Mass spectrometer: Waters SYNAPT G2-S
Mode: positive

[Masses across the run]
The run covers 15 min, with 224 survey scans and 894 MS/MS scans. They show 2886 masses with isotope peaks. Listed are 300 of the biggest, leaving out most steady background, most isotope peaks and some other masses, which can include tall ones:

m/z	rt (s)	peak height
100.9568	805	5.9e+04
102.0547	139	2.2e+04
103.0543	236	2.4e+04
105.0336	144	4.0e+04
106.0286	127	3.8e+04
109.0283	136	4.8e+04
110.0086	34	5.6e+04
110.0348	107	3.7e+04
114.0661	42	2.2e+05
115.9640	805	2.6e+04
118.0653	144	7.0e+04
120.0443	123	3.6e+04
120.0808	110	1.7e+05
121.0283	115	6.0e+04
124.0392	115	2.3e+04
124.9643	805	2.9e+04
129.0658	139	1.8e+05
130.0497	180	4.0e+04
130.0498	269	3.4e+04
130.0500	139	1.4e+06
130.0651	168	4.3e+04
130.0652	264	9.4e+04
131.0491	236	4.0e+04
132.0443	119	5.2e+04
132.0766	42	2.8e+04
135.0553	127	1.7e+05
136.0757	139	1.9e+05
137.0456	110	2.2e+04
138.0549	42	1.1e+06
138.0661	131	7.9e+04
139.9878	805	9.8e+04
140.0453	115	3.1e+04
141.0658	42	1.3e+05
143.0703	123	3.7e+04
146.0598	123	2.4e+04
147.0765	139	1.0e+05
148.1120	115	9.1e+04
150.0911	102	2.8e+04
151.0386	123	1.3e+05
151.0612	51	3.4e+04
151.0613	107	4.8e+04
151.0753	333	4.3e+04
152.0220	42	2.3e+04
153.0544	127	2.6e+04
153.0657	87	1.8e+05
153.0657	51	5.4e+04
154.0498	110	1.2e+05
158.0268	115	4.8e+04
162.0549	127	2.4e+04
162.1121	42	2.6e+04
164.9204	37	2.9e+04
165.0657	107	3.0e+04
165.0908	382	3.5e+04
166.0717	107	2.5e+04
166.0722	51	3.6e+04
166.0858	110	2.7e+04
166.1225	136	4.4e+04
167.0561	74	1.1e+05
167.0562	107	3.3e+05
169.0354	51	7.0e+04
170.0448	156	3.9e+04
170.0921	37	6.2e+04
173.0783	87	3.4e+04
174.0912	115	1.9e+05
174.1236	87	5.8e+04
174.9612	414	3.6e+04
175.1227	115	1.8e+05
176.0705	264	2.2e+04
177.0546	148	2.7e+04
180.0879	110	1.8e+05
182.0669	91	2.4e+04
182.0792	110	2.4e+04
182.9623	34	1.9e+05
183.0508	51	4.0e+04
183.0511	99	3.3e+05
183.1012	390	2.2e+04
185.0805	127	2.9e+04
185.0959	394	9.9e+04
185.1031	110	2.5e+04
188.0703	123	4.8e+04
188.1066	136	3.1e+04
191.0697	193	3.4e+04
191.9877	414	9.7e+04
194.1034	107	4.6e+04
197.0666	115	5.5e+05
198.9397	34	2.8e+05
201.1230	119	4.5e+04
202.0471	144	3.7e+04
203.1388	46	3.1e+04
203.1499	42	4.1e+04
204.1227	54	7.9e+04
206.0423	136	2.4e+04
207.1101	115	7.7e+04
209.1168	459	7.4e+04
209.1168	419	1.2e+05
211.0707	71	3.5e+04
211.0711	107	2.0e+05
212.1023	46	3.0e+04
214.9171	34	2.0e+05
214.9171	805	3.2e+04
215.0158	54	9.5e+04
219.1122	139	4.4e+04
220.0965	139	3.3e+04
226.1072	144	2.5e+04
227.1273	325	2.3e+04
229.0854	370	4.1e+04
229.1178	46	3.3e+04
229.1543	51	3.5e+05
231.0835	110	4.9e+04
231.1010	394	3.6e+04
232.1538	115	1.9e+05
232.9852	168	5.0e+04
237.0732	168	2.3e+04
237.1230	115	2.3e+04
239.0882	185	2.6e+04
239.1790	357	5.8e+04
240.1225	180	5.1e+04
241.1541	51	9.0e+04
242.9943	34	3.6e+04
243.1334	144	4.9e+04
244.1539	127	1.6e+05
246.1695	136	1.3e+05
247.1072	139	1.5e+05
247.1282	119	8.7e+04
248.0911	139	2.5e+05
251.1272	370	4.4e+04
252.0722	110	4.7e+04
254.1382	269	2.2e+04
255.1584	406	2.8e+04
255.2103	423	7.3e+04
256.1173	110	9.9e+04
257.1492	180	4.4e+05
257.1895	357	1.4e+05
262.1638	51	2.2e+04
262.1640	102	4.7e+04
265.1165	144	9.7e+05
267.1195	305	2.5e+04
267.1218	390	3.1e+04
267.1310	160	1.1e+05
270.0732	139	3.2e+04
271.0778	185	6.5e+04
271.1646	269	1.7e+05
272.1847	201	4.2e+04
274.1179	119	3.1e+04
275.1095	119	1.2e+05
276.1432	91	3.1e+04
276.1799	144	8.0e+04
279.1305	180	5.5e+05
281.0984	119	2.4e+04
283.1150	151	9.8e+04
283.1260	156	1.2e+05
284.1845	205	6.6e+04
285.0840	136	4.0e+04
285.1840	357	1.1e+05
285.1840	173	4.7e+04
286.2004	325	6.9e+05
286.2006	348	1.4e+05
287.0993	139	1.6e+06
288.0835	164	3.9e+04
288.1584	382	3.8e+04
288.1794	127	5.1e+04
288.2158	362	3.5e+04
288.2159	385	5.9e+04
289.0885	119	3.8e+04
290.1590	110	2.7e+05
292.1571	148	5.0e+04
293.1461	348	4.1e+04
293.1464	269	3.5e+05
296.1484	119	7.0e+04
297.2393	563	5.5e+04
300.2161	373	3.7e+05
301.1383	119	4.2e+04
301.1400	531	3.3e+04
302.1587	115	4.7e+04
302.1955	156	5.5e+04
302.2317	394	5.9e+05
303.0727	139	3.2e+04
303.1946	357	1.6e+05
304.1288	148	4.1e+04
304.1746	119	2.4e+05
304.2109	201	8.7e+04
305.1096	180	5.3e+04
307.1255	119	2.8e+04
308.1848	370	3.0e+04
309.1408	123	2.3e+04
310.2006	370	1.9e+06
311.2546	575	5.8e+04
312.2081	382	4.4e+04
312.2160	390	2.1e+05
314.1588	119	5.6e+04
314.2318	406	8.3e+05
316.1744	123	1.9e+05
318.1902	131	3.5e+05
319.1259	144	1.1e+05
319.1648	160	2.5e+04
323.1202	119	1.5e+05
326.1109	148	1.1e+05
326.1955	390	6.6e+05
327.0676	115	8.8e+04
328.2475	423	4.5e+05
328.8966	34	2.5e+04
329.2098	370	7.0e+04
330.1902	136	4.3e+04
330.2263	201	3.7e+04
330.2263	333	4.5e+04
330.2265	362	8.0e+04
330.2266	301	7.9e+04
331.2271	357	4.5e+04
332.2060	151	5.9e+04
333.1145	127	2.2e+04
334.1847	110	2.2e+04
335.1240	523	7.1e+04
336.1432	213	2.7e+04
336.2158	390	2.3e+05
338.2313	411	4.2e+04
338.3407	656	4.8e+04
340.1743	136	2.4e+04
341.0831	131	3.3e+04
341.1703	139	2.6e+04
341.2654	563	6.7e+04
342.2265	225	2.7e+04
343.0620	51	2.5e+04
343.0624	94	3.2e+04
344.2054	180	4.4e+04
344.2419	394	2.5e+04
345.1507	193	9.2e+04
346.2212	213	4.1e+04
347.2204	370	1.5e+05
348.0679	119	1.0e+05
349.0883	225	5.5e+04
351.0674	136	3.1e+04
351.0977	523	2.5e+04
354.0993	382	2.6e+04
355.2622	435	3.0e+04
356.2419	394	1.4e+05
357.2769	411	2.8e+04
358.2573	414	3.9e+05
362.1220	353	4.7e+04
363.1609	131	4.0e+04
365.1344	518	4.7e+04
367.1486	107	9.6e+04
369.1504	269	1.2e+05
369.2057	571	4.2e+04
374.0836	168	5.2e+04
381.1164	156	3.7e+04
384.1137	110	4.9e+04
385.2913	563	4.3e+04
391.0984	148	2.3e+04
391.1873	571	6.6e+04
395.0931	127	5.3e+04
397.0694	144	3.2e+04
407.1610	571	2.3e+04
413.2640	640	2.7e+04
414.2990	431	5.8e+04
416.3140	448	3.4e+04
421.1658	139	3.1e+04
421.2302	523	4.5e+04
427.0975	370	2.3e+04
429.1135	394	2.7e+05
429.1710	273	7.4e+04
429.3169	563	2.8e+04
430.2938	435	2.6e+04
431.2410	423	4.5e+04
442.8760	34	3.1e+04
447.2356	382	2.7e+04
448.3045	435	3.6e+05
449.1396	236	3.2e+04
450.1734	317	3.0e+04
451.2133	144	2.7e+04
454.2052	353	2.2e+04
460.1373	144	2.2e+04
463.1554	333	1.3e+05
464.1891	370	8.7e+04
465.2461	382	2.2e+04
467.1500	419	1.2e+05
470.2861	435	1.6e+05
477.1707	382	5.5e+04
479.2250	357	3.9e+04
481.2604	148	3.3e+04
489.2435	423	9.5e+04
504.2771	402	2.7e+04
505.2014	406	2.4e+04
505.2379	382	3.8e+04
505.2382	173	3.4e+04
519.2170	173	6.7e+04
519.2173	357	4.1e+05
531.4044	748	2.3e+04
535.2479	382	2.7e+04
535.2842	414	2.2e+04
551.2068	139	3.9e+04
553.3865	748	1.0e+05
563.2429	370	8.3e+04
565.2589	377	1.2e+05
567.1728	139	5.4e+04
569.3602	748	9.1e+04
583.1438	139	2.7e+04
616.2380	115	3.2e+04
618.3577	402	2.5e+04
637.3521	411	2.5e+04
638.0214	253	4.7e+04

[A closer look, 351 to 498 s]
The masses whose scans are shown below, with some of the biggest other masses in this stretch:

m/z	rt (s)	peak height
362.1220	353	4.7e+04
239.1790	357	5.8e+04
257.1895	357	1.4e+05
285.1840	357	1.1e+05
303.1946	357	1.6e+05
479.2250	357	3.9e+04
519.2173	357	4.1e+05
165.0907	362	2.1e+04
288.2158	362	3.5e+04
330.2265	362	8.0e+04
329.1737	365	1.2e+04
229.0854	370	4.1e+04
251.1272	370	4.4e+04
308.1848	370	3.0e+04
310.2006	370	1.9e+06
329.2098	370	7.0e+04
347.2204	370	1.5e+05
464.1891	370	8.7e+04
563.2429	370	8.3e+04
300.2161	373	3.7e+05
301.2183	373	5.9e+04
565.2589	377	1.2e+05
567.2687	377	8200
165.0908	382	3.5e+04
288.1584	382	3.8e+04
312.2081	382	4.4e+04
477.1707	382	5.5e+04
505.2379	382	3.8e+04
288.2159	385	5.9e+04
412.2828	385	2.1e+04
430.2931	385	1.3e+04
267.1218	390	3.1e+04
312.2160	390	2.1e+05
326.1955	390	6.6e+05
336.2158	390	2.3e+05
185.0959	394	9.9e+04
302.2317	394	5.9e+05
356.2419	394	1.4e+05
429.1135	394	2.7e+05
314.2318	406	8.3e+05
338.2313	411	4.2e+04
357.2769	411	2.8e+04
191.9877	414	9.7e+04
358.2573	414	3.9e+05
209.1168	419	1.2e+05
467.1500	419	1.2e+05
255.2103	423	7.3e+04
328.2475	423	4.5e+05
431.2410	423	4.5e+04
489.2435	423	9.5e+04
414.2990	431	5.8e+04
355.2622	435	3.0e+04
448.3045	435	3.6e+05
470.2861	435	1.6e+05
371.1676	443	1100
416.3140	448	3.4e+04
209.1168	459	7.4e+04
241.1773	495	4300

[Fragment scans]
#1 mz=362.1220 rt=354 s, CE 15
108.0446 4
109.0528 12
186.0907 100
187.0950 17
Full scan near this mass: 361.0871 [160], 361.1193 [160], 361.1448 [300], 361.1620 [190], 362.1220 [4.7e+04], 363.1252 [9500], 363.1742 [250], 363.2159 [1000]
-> Likely formula C18H19NO7 ([M+H]+, ion C18H20NO7+). Class: Organooxygen compounds.
Assigned peaks: 108.0446 C6H6NO+; 186.0907 C12H12NO+ loss of C6H8O6
Candidates for C18H19NO7 [M+H]+, with the chance of each: O=C(O)C1OC(Oc2ccc(Nc3ccccc3)cc2)C(O)C(O)C1O (in silico) (0.19); none of these (0.81)

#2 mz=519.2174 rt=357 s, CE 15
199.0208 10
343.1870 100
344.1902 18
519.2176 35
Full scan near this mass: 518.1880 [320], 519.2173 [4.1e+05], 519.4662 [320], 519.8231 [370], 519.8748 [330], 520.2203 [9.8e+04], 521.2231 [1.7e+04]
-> Likely formula C25H36O10 ([M+Na]+, ion C25H36NaO10+).
Assigned peaks: 199.0208 C6H8NaO6+; 343.1870 C19H28NaO4+ loss of C6H8O6; 519.2176 precursor

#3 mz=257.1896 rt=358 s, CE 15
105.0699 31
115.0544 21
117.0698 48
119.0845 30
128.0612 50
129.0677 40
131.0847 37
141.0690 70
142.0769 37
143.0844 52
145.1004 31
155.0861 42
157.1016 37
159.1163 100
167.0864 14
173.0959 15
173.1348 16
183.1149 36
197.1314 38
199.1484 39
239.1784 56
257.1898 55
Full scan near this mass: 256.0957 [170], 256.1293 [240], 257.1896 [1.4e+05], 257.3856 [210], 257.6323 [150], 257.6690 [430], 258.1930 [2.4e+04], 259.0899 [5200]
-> The ion is C18H25O+.
Assigned peaks: 105.0699 C8H9+ loss of C10H16O; 115.0544 C9H7+ loss of C9H18O; 117.0698 C9H9+ loss of C9H16O; 119.0845 C9H11+ loss of C9H14O; 131.0847 C10H11+ loss of C8H14O; 141.0690 C11H9+ loss of C7H16O; 143.0844 C11H11+ loss of C7H14O; 145.1004 C11H13+ loss of C7H12O; 155.0861 C12H11+ loss of C6H14O; 157.1016 C12H13+ loss of C6H12O; 159.1163 C12H15+ loss of C6H10O; 173.0959 C12H13O+ loss of C6H12; 197.1314 C15H17+ loss of C3H8O; 199.1484 C15H19+ loss of C3H6O; 239.1784 C18H23+ loss of H2O; 257.1898 precursor

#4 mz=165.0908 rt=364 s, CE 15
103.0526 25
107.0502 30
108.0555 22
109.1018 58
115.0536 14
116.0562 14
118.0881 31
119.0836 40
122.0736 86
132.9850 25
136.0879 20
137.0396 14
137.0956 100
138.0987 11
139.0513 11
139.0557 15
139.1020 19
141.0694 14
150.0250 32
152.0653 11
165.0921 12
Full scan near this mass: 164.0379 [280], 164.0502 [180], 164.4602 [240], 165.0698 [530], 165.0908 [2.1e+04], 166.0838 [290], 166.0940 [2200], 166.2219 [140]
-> The ion is C10H13O2+.
Assigned peaks: 107.0502 C7H7O+ loss of C3H6O; 109.1018 C8H13+ loss of C2O2; 115.0536 C9H7+; 137.0956 C9H13O+ loss of CO; 165.0921 precursor
Candidates for C10H12O2 [M+H]+, with the chance of each: 4-ethylidene-2-hydroxy-3,6-dimethylcyclohexa-2,5-dien-1-one, CC=C1C=C(C)C(=O)C(O)=C1C (0.13); (2,3,5-trimethylphenyl) formate, Cc1cc(C)c(C)c(OC=O)c1 (0.09); 4-propan-2-ylcyclohepta-3,6-diene-1,2-dione, CC(C)C1=CC(=O)C(=O)C=CC1 (0.06); none of these (0.72)

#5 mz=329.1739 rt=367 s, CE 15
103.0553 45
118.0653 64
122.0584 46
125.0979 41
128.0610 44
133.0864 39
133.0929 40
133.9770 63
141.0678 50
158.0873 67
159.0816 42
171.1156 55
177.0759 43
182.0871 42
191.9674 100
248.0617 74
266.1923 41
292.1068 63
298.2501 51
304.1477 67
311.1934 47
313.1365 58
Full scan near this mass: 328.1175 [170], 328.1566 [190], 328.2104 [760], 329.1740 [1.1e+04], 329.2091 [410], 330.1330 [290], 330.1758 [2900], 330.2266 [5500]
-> Tentative composition C20H25O4+. Much of the strong signal is not assigned to this ion.

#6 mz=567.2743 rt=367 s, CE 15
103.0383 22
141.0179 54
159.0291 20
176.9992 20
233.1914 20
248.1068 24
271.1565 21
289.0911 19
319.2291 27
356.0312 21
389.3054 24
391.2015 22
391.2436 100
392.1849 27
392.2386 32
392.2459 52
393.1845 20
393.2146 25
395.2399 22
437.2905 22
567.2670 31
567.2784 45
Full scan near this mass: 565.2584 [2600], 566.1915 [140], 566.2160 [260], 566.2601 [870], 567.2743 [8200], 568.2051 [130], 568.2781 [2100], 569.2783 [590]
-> Neutral losses: C6H8O6 to 391.2436. Fragments with one fitting formula: 103.0383 C4H7O3+.

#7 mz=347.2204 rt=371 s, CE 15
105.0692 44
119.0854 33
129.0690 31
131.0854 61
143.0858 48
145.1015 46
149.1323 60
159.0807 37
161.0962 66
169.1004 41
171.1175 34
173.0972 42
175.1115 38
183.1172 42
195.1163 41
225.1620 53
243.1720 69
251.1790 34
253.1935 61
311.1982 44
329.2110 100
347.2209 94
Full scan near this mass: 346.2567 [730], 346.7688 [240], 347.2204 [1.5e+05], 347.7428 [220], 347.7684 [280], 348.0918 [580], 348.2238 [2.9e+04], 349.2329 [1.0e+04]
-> Likely formula C21H30O4 ([M+H]+, ion C21H31O4+).
Assigned peaks: 105.0692 C8H9+; 119.0854 C9H11+; 129.0690 C10H9+; 131.0854 C10H11+; 143.0858 C11H11+; 145.1015 C11H13+; 149.1323 C11H17+ loss of C10H14O4; 159.0807 C11H11O+ loss of C10H20O3; 161.0962 C11H13O+ loss of C10H18O3; 169.1004 C13H13+ loss of C8H18O4; 171.1175 C13H15+ loss of C8H16O4; 173.0972 C12H13O+ loss of C9H18O3; 175.1115 C12H15O+ loss of C9H16O3; 183.1172 C14H15+ loss of C7H16O4; 225.1620 C17H21+ loss of C4H10O4; 251.1790 C19H23+; 253.1935 C19H25+ loss of C2H6O4; 311.1982 C21H27O2+ loss of 2 H2O; 329.2110 C21H29O3+ loss of H2O; 347.2209 precursor
Candidates for C21H30O4 [M+H]+, with the chance of each: CC12CCCC=C1CCC1C2C(=O)CC2(C)C1CCC2(O)C(=O)CO (0.21); 19-Hydroxydeoxycorticosterone, CC12CCC3C(CCC4=CC(=O)CCC43CO)C1CCC2C(=O)CO (0.10); CC12CCC(O)CC1=CCC1C2CCC2(C)C1CC1OC12C(=O)CO (0.06); Corticosterone, CC12CCC(=O)C=C1CCC1C2C(O)CC2(C)C(C(=O)CO)CCC12 (0.04); none of these (0.59)

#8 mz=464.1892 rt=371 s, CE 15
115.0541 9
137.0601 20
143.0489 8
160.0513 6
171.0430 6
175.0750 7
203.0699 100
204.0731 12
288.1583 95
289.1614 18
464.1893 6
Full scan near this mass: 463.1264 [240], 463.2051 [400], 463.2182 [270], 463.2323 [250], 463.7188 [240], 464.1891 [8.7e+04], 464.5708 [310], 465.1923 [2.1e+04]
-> Likely formula C23H29NO9 ([M+H]+, ion C23H30NO9+). Class: Organooxygen compounds.
Assigned peaks: 115.0541 C9H7+; 137.0601 C8H9O2+; 143.0489 C10H7O+; 171.0430 C11H7O2+; 175.0750 C11H11O2+; 203.0699 C12H11O3+; 288.1583 C17H22NO3+ loss of C6H8O6; 464.1893 precursor
Candidates for C23H29NO9 [M+H]+, with the chance of each: COc1cc(C=CC=CC(=O)N2CCCCC2)ccc1OC1OC(C(=O)O)C(O)C(O)C1O (in silico) (0.21); COc1ccc(C=CC=CC(=O)N2CCCCC2)cc1OC1OC(C(=O)O)C(O)C(O)C1O (in silico) (0.03); none of these (0.76)

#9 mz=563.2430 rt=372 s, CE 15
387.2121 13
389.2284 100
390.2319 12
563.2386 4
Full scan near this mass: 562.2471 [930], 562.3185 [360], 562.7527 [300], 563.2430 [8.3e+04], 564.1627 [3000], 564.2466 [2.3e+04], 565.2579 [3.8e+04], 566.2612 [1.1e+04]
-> Tentative composition C27H40NaO11+.
Assigned peaks: 387.2121 C21H32NaO5+ loss of C6H8O6; 389.2284 C21H34NaO5+ loss of C6H6O6
Candidates for C27H40O11 [M+Na]+, with the chance of each: Tetrahydroaldosterone-3-glucuronide, CC12CCC(OC3OC(C(=O)O)C(O)C(O)C3O)CC1CCC1C2C2CC3(C(O)O2)C(C(=O)CO)CCC13 (0.04); CC12CCC(O)CC1CCC1C2C(=O)CC2(C)C1CCC2(O)C(=O)COC1OC(C(=O)O)C(O)C(O)C1O (0.03); CC12CCC(OC3OC(C(=O)O)C(O)C(O)C3O)CC1CCC1C2C(=O)CC2(C)C1CCC2(O)C(=O)CO (0.03); none of these (0.90)

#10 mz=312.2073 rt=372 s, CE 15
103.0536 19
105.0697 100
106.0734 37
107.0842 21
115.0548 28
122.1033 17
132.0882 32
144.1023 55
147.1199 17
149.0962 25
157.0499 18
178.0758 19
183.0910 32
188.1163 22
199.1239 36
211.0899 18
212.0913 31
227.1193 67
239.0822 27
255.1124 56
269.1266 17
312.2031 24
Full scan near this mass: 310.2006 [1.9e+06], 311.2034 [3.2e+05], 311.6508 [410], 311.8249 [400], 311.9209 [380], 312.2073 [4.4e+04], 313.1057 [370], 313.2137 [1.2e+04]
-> Tentative composition C19H26N3O+.

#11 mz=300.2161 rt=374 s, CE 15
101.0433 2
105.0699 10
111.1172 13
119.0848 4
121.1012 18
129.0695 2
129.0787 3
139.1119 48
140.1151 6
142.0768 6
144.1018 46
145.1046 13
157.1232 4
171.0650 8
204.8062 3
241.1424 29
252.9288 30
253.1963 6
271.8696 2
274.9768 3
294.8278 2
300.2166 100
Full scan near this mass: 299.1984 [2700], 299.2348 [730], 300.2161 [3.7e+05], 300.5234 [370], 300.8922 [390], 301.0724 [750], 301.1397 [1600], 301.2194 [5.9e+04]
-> The ion is C16H30NO4+. Class: Fatty Acyls.
Assigned peaks: 105.0699 C8H9+; 111.1172 C8H15+ loss of C8H15NO4; 119.0848 C9H11+; 121.1012 C9H13+ loss of C7H17NO4; 129.0695 C10H9+; 139.1119 C9H15O+ loss of C7H15NO3; 144.1018 C7H14NO2+ loss of C9H16O2; 157.1232 C9H17O2+ loss of C7H13NO2; 171.0650 C8H11O4+ loss of C8H19N; 241.1424 C13H21O4+ loss of C3H9N; 300.2166 precursor

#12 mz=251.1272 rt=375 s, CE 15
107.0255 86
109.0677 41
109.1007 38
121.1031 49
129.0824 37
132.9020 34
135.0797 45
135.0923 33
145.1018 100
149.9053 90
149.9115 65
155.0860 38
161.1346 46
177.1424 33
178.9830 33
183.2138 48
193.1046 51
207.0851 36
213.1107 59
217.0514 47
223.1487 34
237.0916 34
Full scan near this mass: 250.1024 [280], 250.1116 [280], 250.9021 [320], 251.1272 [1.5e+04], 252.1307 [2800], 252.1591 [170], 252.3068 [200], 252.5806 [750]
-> Tentative composition C14H19O4+. This scan alone may not settle the call. Much of the strong signal is not assigned to this ion.

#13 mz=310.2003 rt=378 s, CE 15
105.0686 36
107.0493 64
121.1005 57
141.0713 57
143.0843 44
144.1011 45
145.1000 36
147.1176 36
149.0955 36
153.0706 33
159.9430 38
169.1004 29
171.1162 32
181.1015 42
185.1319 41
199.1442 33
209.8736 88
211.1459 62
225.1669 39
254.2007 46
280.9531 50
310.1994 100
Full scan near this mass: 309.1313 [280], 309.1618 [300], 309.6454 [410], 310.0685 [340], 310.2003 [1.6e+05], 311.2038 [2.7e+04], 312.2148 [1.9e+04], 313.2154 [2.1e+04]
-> Tentative composition C17H28NO4+. This scan alone may not settle the call. Much of the strong signal is not assigned to this ion.

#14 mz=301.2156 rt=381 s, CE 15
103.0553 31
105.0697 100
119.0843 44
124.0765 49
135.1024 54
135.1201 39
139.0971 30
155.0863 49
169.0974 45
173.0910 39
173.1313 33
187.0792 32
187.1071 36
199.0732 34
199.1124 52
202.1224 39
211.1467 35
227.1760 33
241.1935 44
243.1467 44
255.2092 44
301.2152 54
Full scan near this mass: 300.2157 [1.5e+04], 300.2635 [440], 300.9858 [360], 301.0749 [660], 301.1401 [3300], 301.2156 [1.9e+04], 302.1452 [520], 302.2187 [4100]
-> Tentative composition C20H29O2+. Much of the strong signal is not assigned to this ion.

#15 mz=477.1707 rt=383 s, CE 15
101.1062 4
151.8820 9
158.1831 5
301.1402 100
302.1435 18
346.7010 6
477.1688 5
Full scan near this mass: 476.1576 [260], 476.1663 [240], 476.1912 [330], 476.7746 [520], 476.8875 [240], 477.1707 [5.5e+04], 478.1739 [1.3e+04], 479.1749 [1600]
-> Likely formula C22H30O10 ([M+Na]+, ion C22H30NaO10+). This scan alone may not settle the call.
Assigned peaks: 301.1402 C16H22NaO4+ loss of C6H8O6; 477.1688 precursor

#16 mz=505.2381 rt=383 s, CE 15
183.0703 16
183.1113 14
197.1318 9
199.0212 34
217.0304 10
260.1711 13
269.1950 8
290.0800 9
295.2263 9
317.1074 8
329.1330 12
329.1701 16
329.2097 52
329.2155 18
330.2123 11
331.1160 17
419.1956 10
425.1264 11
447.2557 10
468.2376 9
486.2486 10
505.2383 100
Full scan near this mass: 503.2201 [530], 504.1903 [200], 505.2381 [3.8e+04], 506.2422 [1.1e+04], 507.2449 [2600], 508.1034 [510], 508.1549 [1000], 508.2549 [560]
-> Tentative composition C25H38NaO9+. This scan alone may not settle the call.
Assigned peaks: 199.0212 C6H8NaO6+; 329.1701 C18H26NaO4+ loss of C7H12O5; 329.2097 C19H30NaO3+ loss of C6H8O6; 331.1160 C16H20NaO6+ loss of C9H18O3; 505.2383 precursor

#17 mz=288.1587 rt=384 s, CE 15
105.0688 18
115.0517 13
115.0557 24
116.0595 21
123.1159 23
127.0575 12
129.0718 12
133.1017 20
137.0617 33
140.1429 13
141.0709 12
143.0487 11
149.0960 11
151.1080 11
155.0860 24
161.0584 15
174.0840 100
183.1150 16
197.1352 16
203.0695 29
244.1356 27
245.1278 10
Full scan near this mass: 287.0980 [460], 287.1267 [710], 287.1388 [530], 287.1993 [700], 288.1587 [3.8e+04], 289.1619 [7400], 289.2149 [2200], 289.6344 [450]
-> The ion is C17H22NO3+. This scan alone may not settle the call.

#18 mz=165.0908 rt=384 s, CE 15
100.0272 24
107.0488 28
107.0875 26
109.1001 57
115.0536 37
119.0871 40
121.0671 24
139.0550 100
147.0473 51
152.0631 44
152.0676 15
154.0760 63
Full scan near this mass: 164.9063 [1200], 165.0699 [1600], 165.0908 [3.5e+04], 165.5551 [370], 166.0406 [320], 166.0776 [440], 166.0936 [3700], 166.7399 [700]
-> The ion is C10H13O2+.

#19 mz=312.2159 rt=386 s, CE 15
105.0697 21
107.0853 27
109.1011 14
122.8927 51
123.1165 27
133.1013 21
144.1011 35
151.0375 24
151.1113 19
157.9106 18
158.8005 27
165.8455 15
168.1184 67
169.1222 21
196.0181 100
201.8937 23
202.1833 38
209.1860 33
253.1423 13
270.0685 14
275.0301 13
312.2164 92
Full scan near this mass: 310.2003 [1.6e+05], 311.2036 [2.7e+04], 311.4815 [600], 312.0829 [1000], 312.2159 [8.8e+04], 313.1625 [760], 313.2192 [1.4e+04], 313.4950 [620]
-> Tentative composition C17H30NO4+. This scan alone may not settle the call. Much of the strong signal is not assigned to this ion.

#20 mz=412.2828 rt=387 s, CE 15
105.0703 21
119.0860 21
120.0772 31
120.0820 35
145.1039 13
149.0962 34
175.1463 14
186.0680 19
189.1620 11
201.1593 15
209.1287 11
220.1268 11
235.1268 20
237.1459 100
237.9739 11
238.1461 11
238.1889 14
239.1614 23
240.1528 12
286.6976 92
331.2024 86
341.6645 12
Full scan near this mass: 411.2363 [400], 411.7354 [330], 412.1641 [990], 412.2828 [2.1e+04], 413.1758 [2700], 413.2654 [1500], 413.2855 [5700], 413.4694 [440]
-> Tentative composition C26H38NO3+. This scan alone may not settle the call. Much of the strong signal is not assigned to this ion.

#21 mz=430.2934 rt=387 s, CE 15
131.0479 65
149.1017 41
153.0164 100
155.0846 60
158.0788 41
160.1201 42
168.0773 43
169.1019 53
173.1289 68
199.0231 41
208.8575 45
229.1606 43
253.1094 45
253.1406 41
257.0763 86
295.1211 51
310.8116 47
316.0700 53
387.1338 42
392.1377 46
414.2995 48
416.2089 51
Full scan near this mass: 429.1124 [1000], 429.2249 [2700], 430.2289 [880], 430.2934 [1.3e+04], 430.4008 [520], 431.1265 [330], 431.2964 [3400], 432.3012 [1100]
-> The ion is C26H40NO4+. This scan alone may not settle the call. Much of the strong signal is not assigned to this ion.

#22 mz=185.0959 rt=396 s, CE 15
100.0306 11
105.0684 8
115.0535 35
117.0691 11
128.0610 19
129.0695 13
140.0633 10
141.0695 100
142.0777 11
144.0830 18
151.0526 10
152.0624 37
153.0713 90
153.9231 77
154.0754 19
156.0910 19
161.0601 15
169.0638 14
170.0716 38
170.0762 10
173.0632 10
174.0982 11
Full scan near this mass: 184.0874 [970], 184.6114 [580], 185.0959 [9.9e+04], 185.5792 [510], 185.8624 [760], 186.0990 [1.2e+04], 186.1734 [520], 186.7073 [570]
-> The ion is C13H13O+. Class: Naphthalenes.
Assigned peaks: 115.0535 C9H7+ loss of C4H6O; 117.0691 C9H9+ loss of C4H4O; 129.0695 C10H9+ loss of C3H4O; 141.0695 C11H9+ loss of C2H4O; 153.0713 C12H9+ loss of CH4O; 169.0638 C12H9O+ loss of CH4

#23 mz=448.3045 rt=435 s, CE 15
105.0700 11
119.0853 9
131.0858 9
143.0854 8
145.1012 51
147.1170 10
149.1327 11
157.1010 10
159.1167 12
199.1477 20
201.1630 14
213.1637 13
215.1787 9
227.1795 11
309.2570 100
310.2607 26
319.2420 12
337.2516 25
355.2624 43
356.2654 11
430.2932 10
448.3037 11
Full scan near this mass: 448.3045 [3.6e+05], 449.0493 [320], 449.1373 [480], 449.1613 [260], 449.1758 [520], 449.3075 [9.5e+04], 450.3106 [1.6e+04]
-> The ion is C26H42NO5+. Class: Steroids and steroid derivatives.
Assigned peaks: 105.0700 C8H9+; 119.0853 C9H11+; 131.0858 C10H11+; 143.0854 C11H11+; 145.1012 C11H13+; 147.1170 C11H15+; 149.1327 C11H17+; 157.1010 C12H13+; 159.1167 C12H15+; 199.1477 C15H19+; 201.1630 C15H21+; 213.1637 C16H21+; 215.1787 C16H23+; 227.1795 C17H23+; 309.2570 C23H33+ loss of C3H9NO5; 319.2420 C24H31+; 337.2516 C24H33O+; 355.2624 C24H35O2+ loss of C2H7NO3; 430.2932 C26H40NO4+ loss of H2O; 448.3037 precursor

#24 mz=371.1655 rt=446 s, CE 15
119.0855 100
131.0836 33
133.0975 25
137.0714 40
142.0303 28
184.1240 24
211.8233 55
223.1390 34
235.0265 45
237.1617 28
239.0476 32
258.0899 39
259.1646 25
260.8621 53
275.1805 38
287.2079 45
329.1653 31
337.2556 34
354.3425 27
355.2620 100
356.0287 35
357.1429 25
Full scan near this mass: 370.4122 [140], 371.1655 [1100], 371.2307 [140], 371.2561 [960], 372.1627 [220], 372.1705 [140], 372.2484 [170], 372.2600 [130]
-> Fragments with one fitting formula: 119.0855 C9H11+. The spectrum may be mixed.

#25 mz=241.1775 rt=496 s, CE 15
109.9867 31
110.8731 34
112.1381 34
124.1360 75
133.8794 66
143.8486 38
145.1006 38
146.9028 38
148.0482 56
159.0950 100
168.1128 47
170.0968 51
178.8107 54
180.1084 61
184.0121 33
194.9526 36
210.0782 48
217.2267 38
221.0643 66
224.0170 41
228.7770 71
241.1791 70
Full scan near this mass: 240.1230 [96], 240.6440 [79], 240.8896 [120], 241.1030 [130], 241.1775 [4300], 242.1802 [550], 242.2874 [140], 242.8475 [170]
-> Not annotated.

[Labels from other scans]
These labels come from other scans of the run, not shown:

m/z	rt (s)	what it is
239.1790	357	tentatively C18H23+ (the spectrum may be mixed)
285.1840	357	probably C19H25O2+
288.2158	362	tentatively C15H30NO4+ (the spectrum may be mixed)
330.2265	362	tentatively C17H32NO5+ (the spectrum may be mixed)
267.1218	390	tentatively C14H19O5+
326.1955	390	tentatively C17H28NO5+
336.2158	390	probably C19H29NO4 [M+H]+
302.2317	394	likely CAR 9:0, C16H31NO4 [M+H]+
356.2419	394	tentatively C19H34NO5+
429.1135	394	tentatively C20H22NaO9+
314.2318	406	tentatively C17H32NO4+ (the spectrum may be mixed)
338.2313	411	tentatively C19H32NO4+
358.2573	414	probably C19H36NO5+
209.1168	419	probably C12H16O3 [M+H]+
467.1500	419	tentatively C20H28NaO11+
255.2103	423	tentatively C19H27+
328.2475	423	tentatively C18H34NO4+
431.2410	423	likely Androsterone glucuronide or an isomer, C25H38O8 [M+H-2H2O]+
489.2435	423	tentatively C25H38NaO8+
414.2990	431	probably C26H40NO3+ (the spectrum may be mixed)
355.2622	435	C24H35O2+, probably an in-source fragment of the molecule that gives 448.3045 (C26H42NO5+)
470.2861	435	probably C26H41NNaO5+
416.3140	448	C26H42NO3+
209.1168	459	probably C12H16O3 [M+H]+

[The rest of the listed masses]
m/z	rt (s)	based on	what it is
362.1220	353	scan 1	probably C18H19NO7 [M+H]+
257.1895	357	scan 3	C18H25O+
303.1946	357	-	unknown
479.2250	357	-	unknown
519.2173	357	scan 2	probably C25H36O10 [M+Na]+
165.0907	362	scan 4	C10H13O2+
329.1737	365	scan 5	tentatively C20H25O4+ (the spectrum may be mixed)
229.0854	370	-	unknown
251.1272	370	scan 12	tentatively C14H19O4+ (the spectrum may be mixed)
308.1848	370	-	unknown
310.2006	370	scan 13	tentatively C17H28NO4+ (the spectrum may be mixed)
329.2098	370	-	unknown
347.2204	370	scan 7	probably C21H30O4 [M+H]+
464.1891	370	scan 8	probably C23H29NO9 [M+H]+
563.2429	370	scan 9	tentatively C27H40NaO11+
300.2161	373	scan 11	C16H30NO4+
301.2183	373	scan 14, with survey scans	probably an isotope peak of 300.2161, and not the ion that its scan alone suggests
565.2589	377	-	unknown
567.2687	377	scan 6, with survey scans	probably an isotope peak of 565.2589
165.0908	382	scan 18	probably C10H13O2+
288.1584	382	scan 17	probably C17H22NO3+
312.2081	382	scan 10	tentatively C19H26N3O+
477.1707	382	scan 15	probably C22H30O10 [M+Na]+
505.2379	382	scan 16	tentatively C25H38NaO9+
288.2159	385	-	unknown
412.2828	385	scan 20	tentatively C26H38NO3+ (the spectrum may be mixed)
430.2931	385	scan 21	probably C26H40NO4+ (the spectrum may be mixed)
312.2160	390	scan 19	tentatively C17H30NO4+ (the spectrum may be mixed)
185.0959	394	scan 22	C13H13O+
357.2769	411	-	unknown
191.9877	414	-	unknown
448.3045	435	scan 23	C26H42NO5+
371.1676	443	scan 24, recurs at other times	unknown (perhaps background, or a peak's tail)
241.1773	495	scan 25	unknown